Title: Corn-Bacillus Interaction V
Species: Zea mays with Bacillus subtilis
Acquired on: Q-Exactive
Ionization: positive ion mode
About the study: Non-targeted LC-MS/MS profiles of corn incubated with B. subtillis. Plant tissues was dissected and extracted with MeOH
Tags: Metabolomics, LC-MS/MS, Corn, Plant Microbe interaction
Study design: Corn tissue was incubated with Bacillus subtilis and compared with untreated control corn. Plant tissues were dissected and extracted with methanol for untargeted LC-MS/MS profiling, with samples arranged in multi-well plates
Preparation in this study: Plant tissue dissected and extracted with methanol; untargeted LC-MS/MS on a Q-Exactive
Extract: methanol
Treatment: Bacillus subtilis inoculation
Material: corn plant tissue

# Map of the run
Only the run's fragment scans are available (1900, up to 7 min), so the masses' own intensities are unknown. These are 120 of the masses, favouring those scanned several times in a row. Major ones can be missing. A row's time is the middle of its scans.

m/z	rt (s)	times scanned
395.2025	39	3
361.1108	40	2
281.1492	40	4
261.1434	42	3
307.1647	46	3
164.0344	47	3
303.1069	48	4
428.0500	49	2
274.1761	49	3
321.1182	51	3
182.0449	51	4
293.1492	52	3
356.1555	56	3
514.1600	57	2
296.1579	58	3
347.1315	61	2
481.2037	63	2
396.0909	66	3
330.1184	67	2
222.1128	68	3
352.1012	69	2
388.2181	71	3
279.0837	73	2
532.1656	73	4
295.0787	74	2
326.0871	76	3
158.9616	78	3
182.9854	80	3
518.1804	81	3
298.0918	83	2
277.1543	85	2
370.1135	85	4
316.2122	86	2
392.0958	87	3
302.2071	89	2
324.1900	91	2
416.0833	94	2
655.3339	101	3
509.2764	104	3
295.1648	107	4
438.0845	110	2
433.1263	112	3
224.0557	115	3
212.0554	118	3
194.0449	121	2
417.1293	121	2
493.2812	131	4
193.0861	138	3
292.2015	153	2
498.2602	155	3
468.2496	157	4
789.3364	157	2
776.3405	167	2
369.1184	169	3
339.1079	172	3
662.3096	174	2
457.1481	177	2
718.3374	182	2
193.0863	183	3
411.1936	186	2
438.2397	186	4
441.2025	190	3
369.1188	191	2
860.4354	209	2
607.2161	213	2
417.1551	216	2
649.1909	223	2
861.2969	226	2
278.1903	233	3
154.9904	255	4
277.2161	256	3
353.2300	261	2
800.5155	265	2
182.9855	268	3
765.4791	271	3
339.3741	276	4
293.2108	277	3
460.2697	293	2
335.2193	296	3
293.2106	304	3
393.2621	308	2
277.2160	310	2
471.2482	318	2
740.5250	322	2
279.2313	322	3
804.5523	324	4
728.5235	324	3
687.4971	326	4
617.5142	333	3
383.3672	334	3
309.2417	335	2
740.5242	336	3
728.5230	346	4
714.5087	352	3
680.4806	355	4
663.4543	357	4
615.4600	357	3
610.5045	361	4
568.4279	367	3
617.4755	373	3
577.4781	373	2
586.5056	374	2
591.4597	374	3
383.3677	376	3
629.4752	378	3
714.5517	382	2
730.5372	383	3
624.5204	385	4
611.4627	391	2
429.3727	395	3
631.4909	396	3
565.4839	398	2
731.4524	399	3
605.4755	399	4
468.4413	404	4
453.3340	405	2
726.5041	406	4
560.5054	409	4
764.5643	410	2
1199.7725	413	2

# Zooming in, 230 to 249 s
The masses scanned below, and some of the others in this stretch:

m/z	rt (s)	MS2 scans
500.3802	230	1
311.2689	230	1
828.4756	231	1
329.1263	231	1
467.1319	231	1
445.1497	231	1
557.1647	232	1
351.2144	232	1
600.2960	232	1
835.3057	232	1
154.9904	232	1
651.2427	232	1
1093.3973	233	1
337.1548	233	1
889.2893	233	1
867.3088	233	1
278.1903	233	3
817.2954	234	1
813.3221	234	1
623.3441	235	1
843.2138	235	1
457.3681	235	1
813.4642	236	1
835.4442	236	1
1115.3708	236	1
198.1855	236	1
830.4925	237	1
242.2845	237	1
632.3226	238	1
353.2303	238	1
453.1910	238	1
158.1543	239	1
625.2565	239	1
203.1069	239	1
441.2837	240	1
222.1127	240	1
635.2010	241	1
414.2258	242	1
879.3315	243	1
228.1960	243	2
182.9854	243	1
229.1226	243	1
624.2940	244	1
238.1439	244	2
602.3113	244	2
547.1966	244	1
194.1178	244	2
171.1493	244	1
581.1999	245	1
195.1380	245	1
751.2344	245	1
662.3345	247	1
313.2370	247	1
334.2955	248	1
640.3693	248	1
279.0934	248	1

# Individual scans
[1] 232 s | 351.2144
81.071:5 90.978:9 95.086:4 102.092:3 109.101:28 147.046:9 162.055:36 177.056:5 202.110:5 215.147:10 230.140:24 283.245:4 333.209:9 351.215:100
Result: Ion formula probably C20H31O5+. The call may need more than this one scan.

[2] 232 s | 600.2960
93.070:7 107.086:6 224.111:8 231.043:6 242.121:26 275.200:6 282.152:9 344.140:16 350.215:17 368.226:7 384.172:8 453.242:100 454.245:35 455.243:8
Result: Ion formula probably C28H46N3O9S+. This scan alone may not settle the call.
Peak formulas, by exact mass: 453.242: C23H37N2O5S+; 350.215: C20H32NO2S+; 344.140: C15H24N2O5S+•; 282.152: C15H24NO2S+; 275.200: C18H27O2+; 242.121: C12H20NO2S+; 224.111: C12H18NOS+; 107.086: C8H11+; 93.070: C7H9+

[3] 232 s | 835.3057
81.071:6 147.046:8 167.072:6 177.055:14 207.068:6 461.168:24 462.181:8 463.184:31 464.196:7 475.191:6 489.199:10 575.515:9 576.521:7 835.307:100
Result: By mass alone: 81.071 C6H9+.

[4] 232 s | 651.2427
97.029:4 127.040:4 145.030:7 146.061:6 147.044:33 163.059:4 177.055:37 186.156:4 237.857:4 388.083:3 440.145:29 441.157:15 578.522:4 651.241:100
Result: Tentatively COc1cc(C(OC)C(CO)Oc2c(OC)cc(C3OCC4C(c5cc(OC)c(O)c(OC)c5)OCC34)cc2OC)ccc1O or a related isomer (C33H40O12, [M+Na]+). Likely class: Furanoid lignans. This scan alone may not settle the call.
Peak formulas, by exact mass: 651.241: precursor; 441.157: C24H25O8+; 177.055: C10H9O3+; 163.059: C6H11O5+; 147.044: C9H7O2+; 97.029: C5H5O2+
Structure candidates for C33H40O12 [M+Na]+, most likely first: COc1cc(C(OC)C(CO)Oc2c(OC)cc(C3OCC4C(c5cc(OC)c(O)c(OC)c5)OCC34)cc2OC)ccc1O: 0.22; COc1cc(C(O)C(C)Oc2c(OC)cc(C3OCC4C(c5cc(OC)c(O)c(OC)c5)OCC34)cc2OC)cc(OC)c1O (in silico): 0.03; not listed: 0.75

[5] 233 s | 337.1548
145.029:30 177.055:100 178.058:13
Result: Likely COc1cc(C=CC(=O)NCCc2c[nH]c3ccccc23)ccc1O (C20H20N2O3, [M+H]+).
Peak formulas, by exact mass: 177.055: C10H9O3+ feruloyl acylium; 145.029: C9H5O2+
Structure candidates for C20H20N2O3 [M+H]+, most likely first: COc1cc(C=CC(=O)NCCc2c[nH]c3ccccc23)ccc1O: 0.76; not listed: 0.24

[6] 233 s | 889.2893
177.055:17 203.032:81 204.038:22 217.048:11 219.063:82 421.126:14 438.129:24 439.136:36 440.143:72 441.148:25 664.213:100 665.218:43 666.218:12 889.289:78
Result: Ion C44H50NaO18+, likely [M+Na]+ of C44H50O18; structure open. Likely class: Furanoid lignans.
Peak formulas, by exact mass: 889.289: precursor; 439.136: C22H24NaO8+; 219.063: C10H12NaO4+; 217.048: C10H10NaO4+; 204.038: C9H9NaO4+•; 203.032: C9H8NaO4+; 177.055: C10H9O3+
Structure candidates for C44H50O18 [M+Na]+, most likely first: COc1cc(C(=O)C(CO)Oc2c(OC)cc(C3OCC4C(c5cc(OC)c(OC(CO)C(=O)c6cc(OC)c(O)c(OC)c6)c(OC)c5)OCC34)cc2OC)cc(OC)c1O (in silico): 0.20; not listed: 0.80

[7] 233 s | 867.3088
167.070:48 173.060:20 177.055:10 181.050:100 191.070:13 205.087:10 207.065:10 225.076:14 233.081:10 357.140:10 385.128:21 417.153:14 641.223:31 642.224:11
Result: Appears at about the same time as scan 6, and together they fit one molecule, C44H50O18, as [M+Na]+ there and [M+H]+ here. So this ion is probably C44H51O18+.
Peak formulas, by exact mass: 641.223: C33H37O13+; 417.153: C22H25O8+; 385.128: C21H21O7+; 357.140: C13H25O11+; 233.081: C13H13O4+; 225.076: C11H13O5+; 207.065: C11H11O4+; 205.087: C12H13O3+; 191.070: C11H11O3+; 181.050: C9H9O4+; 177.055: C10H9O3+; 173.060: C11H9O2+; 167.070: C9H11O3+
Structure candidates for C44H50O18 [M+H]+, most likely first: COc1cc(C(=O)C(CO)Oc2c(OC)cc(C3OCC4C(c5cc(OC)c(OC(CO)C(=O)c6cc(OC)c(O)c(OC)c6)c(OC)c5)OCC34)cc2OC)cc(OC)c1O (in silico): 0.13; not listed: 0.87

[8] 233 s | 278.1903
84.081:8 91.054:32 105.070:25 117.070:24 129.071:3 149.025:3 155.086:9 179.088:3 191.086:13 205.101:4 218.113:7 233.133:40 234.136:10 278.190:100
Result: The ion is C20H24N+. Likely class: Dibenzocycloheptenes.
Peak formulas, by exact mass: 278.190: precursor; 233.133: C18H17+; 205.101: C16H13+; 191.086: C15H11+; 155.086: C12H11+; 117.070: C9H9+; 105.070: C8H9+; 91.054: C7H7+; 84.081: C5H10N+

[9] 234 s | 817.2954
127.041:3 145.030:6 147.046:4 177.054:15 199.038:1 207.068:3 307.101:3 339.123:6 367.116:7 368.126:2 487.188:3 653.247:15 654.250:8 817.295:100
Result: Ion formula probably C44H46N2NaO12+. This ion alone may not settle the call.
Peak formulas, by exact mass: 817.295: precursor; 339.123: C20H19O5+; 207.068: C14H9NO+•; 199.038: C12H7O3+; 177.054: C10H9O3+

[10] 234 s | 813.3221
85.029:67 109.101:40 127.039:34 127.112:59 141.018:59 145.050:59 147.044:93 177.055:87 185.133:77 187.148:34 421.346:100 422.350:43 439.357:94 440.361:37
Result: By mass alone: 109.101 C8H13+, 85.029 C4H5O2+.

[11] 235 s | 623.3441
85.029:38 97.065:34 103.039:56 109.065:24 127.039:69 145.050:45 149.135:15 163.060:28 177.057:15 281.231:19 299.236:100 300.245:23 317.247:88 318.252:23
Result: Ion formula probably C33H51O11+.
Peak formulas, by exact mass: 317.247: C21H33O2+; 300.245: C21H32O+•; 299.236: C21H31O+; 163.060: C6H11O5+; 145.050: C6H9O4+; 127.039: C6H7O3+; 109.065: C7H9O+; 103.039: C4H7O3+; 97.065: C6H9O+; 85.029: C4H5O2+

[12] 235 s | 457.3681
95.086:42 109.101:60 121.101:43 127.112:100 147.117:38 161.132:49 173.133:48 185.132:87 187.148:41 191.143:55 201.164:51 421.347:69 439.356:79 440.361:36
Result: The ion is C30H49O3+.
Peak formulas, by exact mass: 439.356: C30H47O2+; 421.347: C30H45O+; 201.164: C15H21+; 191.143: C13H19O+; 187.148: C14H19+; 185.132: C14H17+; 173.133: C13H17+; 161.132: C12H17+; 147.117: C11H15+; 127.112: C8H15O+; 121.101: C9H13+; 109.101: C8H13+; 95.086: C7H11+

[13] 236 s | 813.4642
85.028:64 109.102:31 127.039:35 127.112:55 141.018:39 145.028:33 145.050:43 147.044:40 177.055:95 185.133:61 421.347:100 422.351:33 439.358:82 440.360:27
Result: Ion C42H69O15+, likely [M+H]+ of C42H68O15; structure open. Likely class: Steroids and steroid derivatives.
Peak formulas, by exact mass: 439.358: C30H47O2+; 421.347: C30H45O+; 185.133: C14H17+; 177.055: C10H9O3+; 147.044: C9H7O2+; 145.050: C6H9O4+; 145.028: C9H5O2+; 141.018: C6H5O4+; 127.112: C8H15O+; 127.039: C6H7O3+; 109.102: C8H13+; 85.028: C4H5O2+

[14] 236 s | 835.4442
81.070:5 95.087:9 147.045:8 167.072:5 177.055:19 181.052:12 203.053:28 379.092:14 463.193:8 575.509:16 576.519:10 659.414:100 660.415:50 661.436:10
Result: Elutes with scan 13, and together they fit one molecule, C42H68O15, as [M+H]+ there and [M+Na]+ here. That would make the ion C42H68NaO15+.
Peak formulas, by exact mass: 659.414: C36H60NaO9+; 463.193: C22H32NaO9+; 203.053: C6H12NaO6+; 177.055: C10H9O3+; 81.070: C6H9+

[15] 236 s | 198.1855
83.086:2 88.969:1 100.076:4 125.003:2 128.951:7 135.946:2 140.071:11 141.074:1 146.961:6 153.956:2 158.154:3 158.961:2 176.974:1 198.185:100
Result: By mass alone: 83.086 C6H11+.

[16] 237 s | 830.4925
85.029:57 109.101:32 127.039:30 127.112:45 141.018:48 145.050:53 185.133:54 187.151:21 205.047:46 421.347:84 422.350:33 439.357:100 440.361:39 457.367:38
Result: Appears at about the same time as scan 13, and the two masses fit one molecule, C42H68O15, as [M+H]+ there and [M+NH4]+ here. The ion is then C42H72NO15+.
Peak formulas, by exact mass: 457.367: C30H49O3+; 439.357: C30H47O2+; 421.347: C30H45O+; 185.133: C14H17+; 145.050: C6H9O4+; 141.018: C6H5O4+; 127.112: C8H15O+; 127.039: C6H7O3+; 109.101: C8H13+; 85.029: C4H5O2+

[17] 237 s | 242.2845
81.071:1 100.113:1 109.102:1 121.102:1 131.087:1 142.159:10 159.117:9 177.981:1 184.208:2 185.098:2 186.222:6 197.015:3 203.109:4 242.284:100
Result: [M]+ of C16H36N; best candidate, uncertain: Tetrabutylammonium, CCCC[N+](CCCC)(CCCC)CCCC.

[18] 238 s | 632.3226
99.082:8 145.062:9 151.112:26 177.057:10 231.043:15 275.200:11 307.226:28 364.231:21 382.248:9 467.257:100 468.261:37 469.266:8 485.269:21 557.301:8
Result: Ion formula probably C29H50N3O10S+. This scan alone may not settle the call.
Peak formulas, by exact mass: 485.269: C24H41N2O6S+; 467.257: C24H39N2O5S+; 364.231: C21H34NO2S+; 307.226: C19H31O3+; 275.200: C18H27O2+; 151.112: C10H15O+

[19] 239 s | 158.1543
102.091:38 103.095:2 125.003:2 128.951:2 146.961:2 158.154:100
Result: Ion C9H20NO+, likely [M+H]+ of C9H19NO; structure open.
Peak formulas, by exact mass: 158.154: precursor; 102.091: C5H12NO+

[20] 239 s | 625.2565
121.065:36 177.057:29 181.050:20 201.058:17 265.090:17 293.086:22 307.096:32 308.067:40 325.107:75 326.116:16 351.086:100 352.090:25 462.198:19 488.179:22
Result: [M+H]+ of C36H36N2O8; probably Grossamide or its isomer, COc1cc(C2Oc3c(OC)cc(C=CC(=O)NCCc4ccc(O)cc4)cc3C2C(=O)NCCc2ccc(O)cc2)ccc1O or a near isomer.
Peak formulas, by exact mass: 351.086: C20H15O6+; 326.116: C22H16NO2+; 325.107: C19H17O5+; 308.067: C18H12O5+•; 307.096: C19H15O4+; 265.090: C20H11N+•; 181.050: C9H9O4+; 177.057: C13H7N+•; 121.065: C8H9O+
Structure candidates for C36H36N2O8 [M+H]+, most likely first: Grossamide or its isomer, COc1cc(C2Oc3c(OC)cc(C=CC(=O)NCCc4ccc(O)cc4)cc3C2C(=O)NCCc2ccc(O)cc2)ccc1O: 0.24; COc1cc(C=C(C(=O)NCCc2ccc(O)cc2)C(=Cc2ccc(O)c(OC)c2)C(=O)NCCc2ccc(O)cc2)ccc1O: 0.04; not listed: 0.72

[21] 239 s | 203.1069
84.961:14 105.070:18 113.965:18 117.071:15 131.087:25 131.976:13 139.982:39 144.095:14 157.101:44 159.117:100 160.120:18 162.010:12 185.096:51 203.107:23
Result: The ion is C13H15O2+.
Peak formulas, by exact mass: 203.107: precursor; 185.096: C13H13O+; 159.117: C12H15+; 157.101: C12H13+; 105.070: C8H9+

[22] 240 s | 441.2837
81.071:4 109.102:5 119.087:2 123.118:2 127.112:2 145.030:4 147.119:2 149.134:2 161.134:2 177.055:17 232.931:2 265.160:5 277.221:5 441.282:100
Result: By mass alone: 127.112 C8H15O+, 109.102 C8H13+, 81.071 C6H9+.

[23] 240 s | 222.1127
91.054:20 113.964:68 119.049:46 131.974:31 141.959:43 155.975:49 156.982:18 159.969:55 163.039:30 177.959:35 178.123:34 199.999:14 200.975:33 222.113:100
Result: Ion formula probably C12H16NO3+. Some main peaks are unassigned, so the spectrum may be mixed.

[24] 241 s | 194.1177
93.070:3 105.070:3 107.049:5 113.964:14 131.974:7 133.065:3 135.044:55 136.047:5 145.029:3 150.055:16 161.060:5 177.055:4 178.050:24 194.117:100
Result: Ion C11H16NO2+, likely [M+H]+ of C11H15NO2; structure open.
Peak formulas, by exact mass: 194.117: precursor; 150.055: C8H8NO2+; 135.044: C8H7O2+; 133.065: C9H9O+; 107.049: C7H7O+; 105.070: C8H9+; 93.070: C7H9+

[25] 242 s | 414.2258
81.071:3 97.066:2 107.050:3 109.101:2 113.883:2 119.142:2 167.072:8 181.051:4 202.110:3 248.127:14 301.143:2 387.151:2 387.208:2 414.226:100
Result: Ion formula probably C22H33NNaO5+. This scan alone may not settle the call.
Peak formulas, by exact mass: 414.226: precursor; 301.143: C18H21O4+; 248.127: C12H19NNaO3+; 181.051: C12H7NO+•; 167.072: C12H9N+•; 109.101: C8H13+; 107.050: C7H7O+; 97.066: C6H9O+; 81.071: C6H9+
Structure candidates for C22H33NO5 [M+Na]+, most likely first: O=C(CC1CCC2(CC1)OOC1(O2)C2CC3CC(C2)CC1C3)N1CCOCC1: 0.08; O=C(CC1CCCC2(C1)OOC1(O2)C2CC3CC(C2)CC1C3)N1CCOCC1: 0.03; not listed: 0.89

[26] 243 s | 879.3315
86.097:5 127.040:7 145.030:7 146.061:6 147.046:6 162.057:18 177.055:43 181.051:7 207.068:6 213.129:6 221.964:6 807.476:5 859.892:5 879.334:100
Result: By mass alone: 127.040 C6H7O3+, 86.097 C5H12N+.

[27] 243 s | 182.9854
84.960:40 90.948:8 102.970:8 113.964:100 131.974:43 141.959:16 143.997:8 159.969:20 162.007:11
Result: Reads as inorganic or metal-containing ion.

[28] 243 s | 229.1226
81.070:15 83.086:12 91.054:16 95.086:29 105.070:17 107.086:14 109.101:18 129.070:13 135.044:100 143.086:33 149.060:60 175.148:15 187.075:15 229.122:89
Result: The ion is C15H17O2+.
Peak formulas, by exact mass: 229.122: precursor; 187.075: C12H11O2+; 149.060: C9H9O2+; 143.086: C11H11+; 135.044: C8H7O2+; 129.070: C10H9+; 109.101: C8H13+; 107.086: C8H11+; 105.070: C8H9+; 95.086: C7H11+; 91.054: C7H7+; 83.086: C6H11+; 81.070: C6H9+

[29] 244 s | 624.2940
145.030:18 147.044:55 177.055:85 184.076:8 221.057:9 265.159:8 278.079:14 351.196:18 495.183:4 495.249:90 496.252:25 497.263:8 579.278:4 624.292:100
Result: Ion formula probably C28H47N3NaO9S+. Likely class: Carboxylic acids and derivatives. This scan alone may not settle the call.
Peak formulas, by exact mass: 624.292: precursor; 495.249: C23H40N2NaO6S+; 177.055: C10H9O3+; 147.044: C9H7O2+

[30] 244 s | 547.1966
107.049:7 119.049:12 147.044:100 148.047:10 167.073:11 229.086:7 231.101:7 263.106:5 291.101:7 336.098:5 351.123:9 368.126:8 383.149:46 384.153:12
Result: Ion C31H31O9+, likely [M+H]+ of C31H30O9; structure open.
Peak formulas, by exact mass: 383.149: C22H23O6+; 351.123: C21H19O5+; 291.101: C19H15O3+; 263.106: C18H15O2+; 231.101: C14H15O3+; 229.086: C14H13O3+; 147.044: C9H7O2+; 119.049: C8H7O+; 107.049: C7H7O+

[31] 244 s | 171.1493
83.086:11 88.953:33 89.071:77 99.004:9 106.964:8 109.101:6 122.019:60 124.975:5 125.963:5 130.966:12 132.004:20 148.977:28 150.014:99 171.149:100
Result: Ion formula probably C9H19N2O+. May be an in-source fragment. Some main peaks are unassigned, so the spectrum may be mixed.

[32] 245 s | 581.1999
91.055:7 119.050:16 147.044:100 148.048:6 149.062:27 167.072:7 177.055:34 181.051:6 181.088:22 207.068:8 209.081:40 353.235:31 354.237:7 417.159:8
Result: Ion formula probably C31H33O11+.
Peak formulas, by exact mass: 209.081: C11H13O4+; 177.055: C10H9O3+; 147.044: C9H7O2+; 119.050: C8H7O+; 91.055: C7H7+

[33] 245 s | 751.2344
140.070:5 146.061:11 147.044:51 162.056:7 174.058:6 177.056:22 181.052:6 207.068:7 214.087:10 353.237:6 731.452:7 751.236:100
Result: The ion is C40H40NaO13+. This ion alone may not settle the call.

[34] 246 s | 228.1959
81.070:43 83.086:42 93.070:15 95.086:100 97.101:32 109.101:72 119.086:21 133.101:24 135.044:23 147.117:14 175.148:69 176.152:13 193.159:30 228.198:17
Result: The ion is C13H26NO2+. Likely class: Fatty Acyls.
Peak formulas, by exact mass: 228.198: precursor; 193.159: C13H21O+; 175.148: C13H19+; 147.117: C11H15+; 133.101: C10H13+; 119.086: C9H11+; 109.101: C8H13+; 97.101: C7H13+; 95.086: C7H11+; 93.070: C7H9+; 83.086: C6H11+; 81.070: C6H9+

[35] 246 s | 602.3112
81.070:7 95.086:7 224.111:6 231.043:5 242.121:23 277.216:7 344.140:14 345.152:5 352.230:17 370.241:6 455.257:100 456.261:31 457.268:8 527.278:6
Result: Ion formula probably C28H48N3O9S+. This ion alone may not settle the call.
Peak formulas, by exact mass: 527.278: C26H43N2O7S+; 455.257: C23H39N2O5S+; 370.241: C20H36NO3S+; 352.230: C20H34NO2S+; 344.140: C15H24N2O5S+•; 277.216: C18H29O2+; 242.121: C12H20NO2S+; 224.111: C12H18NOS+; 95.086: C7H11+; 81.070: C6H9+

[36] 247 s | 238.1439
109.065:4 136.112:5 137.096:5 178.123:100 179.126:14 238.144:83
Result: Ion C13H20NO3+, likely [M+H]+ of C13H19NO3; structure open.
Peak formulas, by exact mass: 238.144: precursor; 178.123: C11H16NO+; 137.096: C9H13O+; 136.112: C9H14N+; 109.065: C7H9O+

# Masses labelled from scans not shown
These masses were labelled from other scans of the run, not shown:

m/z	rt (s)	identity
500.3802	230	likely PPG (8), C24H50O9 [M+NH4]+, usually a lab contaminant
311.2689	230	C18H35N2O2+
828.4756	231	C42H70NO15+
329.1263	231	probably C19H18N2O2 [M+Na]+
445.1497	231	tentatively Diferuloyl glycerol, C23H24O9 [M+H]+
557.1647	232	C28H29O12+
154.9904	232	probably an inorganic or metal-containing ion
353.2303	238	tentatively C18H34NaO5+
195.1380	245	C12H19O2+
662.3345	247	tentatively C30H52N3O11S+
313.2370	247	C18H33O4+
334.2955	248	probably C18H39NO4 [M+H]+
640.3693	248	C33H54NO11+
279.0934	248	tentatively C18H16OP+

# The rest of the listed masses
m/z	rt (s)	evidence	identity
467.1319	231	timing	probably [M+Na]+ of the molecule that gives 445.1497 (tentatively Diferuloyl glycerol)
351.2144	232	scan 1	tentatively C20H31O5+
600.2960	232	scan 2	tentatively C28H46N3O9S+
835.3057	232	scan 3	not assigned
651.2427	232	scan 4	tentatively COc1cc(C(OC)C(CO)Oc2c(OC)cc(C3OCC4C(c5cc(OC)c(O)c(OC)c5)OCC34)cc2OC)ccc1O or an isomer, C33H40O12 [M+Na]+
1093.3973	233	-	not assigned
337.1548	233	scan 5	likely COc1cc(C=CC(=O)NCCc2c[nH]c3ccccc23)ccc1O, C20H20N2O3 [M+H]+
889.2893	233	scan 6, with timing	probably [M+Na]+ of the molecule that gives 867.3088 (C44H50O18)
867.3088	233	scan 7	probably C44H50O18 [M+H]+
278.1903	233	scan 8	C20H24N+
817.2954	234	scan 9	tentatively C44H46N2NaO12+
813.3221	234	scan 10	not assigned
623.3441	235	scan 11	tentatively C33H51O11+
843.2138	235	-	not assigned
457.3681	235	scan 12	C30H49O3+
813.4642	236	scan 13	probably C42H68O15 [M+H]+
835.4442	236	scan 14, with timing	probably [M+Na]+ of the molecule that gives 813.4642 (C42H68O15)
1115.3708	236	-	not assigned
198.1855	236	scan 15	not assigned
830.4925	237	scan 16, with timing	probably [M+NH4]+ of the molecule that gives 813.4642 (C42H68O15)
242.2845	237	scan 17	tentatively Tetrabutylammonium, C16H36N [M]+, usually a lab contaminant
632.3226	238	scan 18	tentatively C29H50N3O10S+
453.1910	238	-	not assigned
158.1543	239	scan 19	probably C9H19NO [M+H]+
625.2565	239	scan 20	likely Grossamide or its isomer, C36H36N2O8 [M+H]+
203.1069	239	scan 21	C13H15O2+
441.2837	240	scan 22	not assigned
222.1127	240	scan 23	tentatively C12H16NO3+ (the spectrum may be mixed)
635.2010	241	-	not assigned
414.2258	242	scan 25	tentatively C22H33NNaO5+
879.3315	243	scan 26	not assigned
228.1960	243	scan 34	C13H26NO2+
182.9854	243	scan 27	probably an inorganic or metal-containing ion
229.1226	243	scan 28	C15H17O2+
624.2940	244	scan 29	tentatively C28H47N3NaO9S+
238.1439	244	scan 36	probably C13H19NO3 [M+H]+
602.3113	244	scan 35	tentatively C28H48N3O9S+
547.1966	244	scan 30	probably C31H30O9 [M+H]+
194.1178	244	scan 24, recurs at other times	probably C11H15NO2 [M+H]+ (perhaps background, or a peak's tail)
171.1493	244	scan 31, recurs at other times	tentatively C9H19N2O+ (the spectrum may be mixed) (perhaps background, or a peak's tail)
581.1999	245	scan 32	tentatively C31H33O11+
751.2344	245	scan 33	probably C40H40NaO13+

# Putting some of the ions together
- At 231 s, 2 masses probably come from one molecule, tentatively Diferuloyl glycerol (C23H24O9): 445.1497 [M+H]+ and 467.1319 [M+Na]+.
- At 233 s, 2 masses probably come from one molecule, C44H50O18: 867.3088 [M+H]+ and 889.2893 [M+Na]+.
- At 236 s, 3 masses probably come from one molecule, C42H68O15: 813.4642 [M+H]+, 835.4442 [M+Na]+ and 830.4925 [M+NH4]+.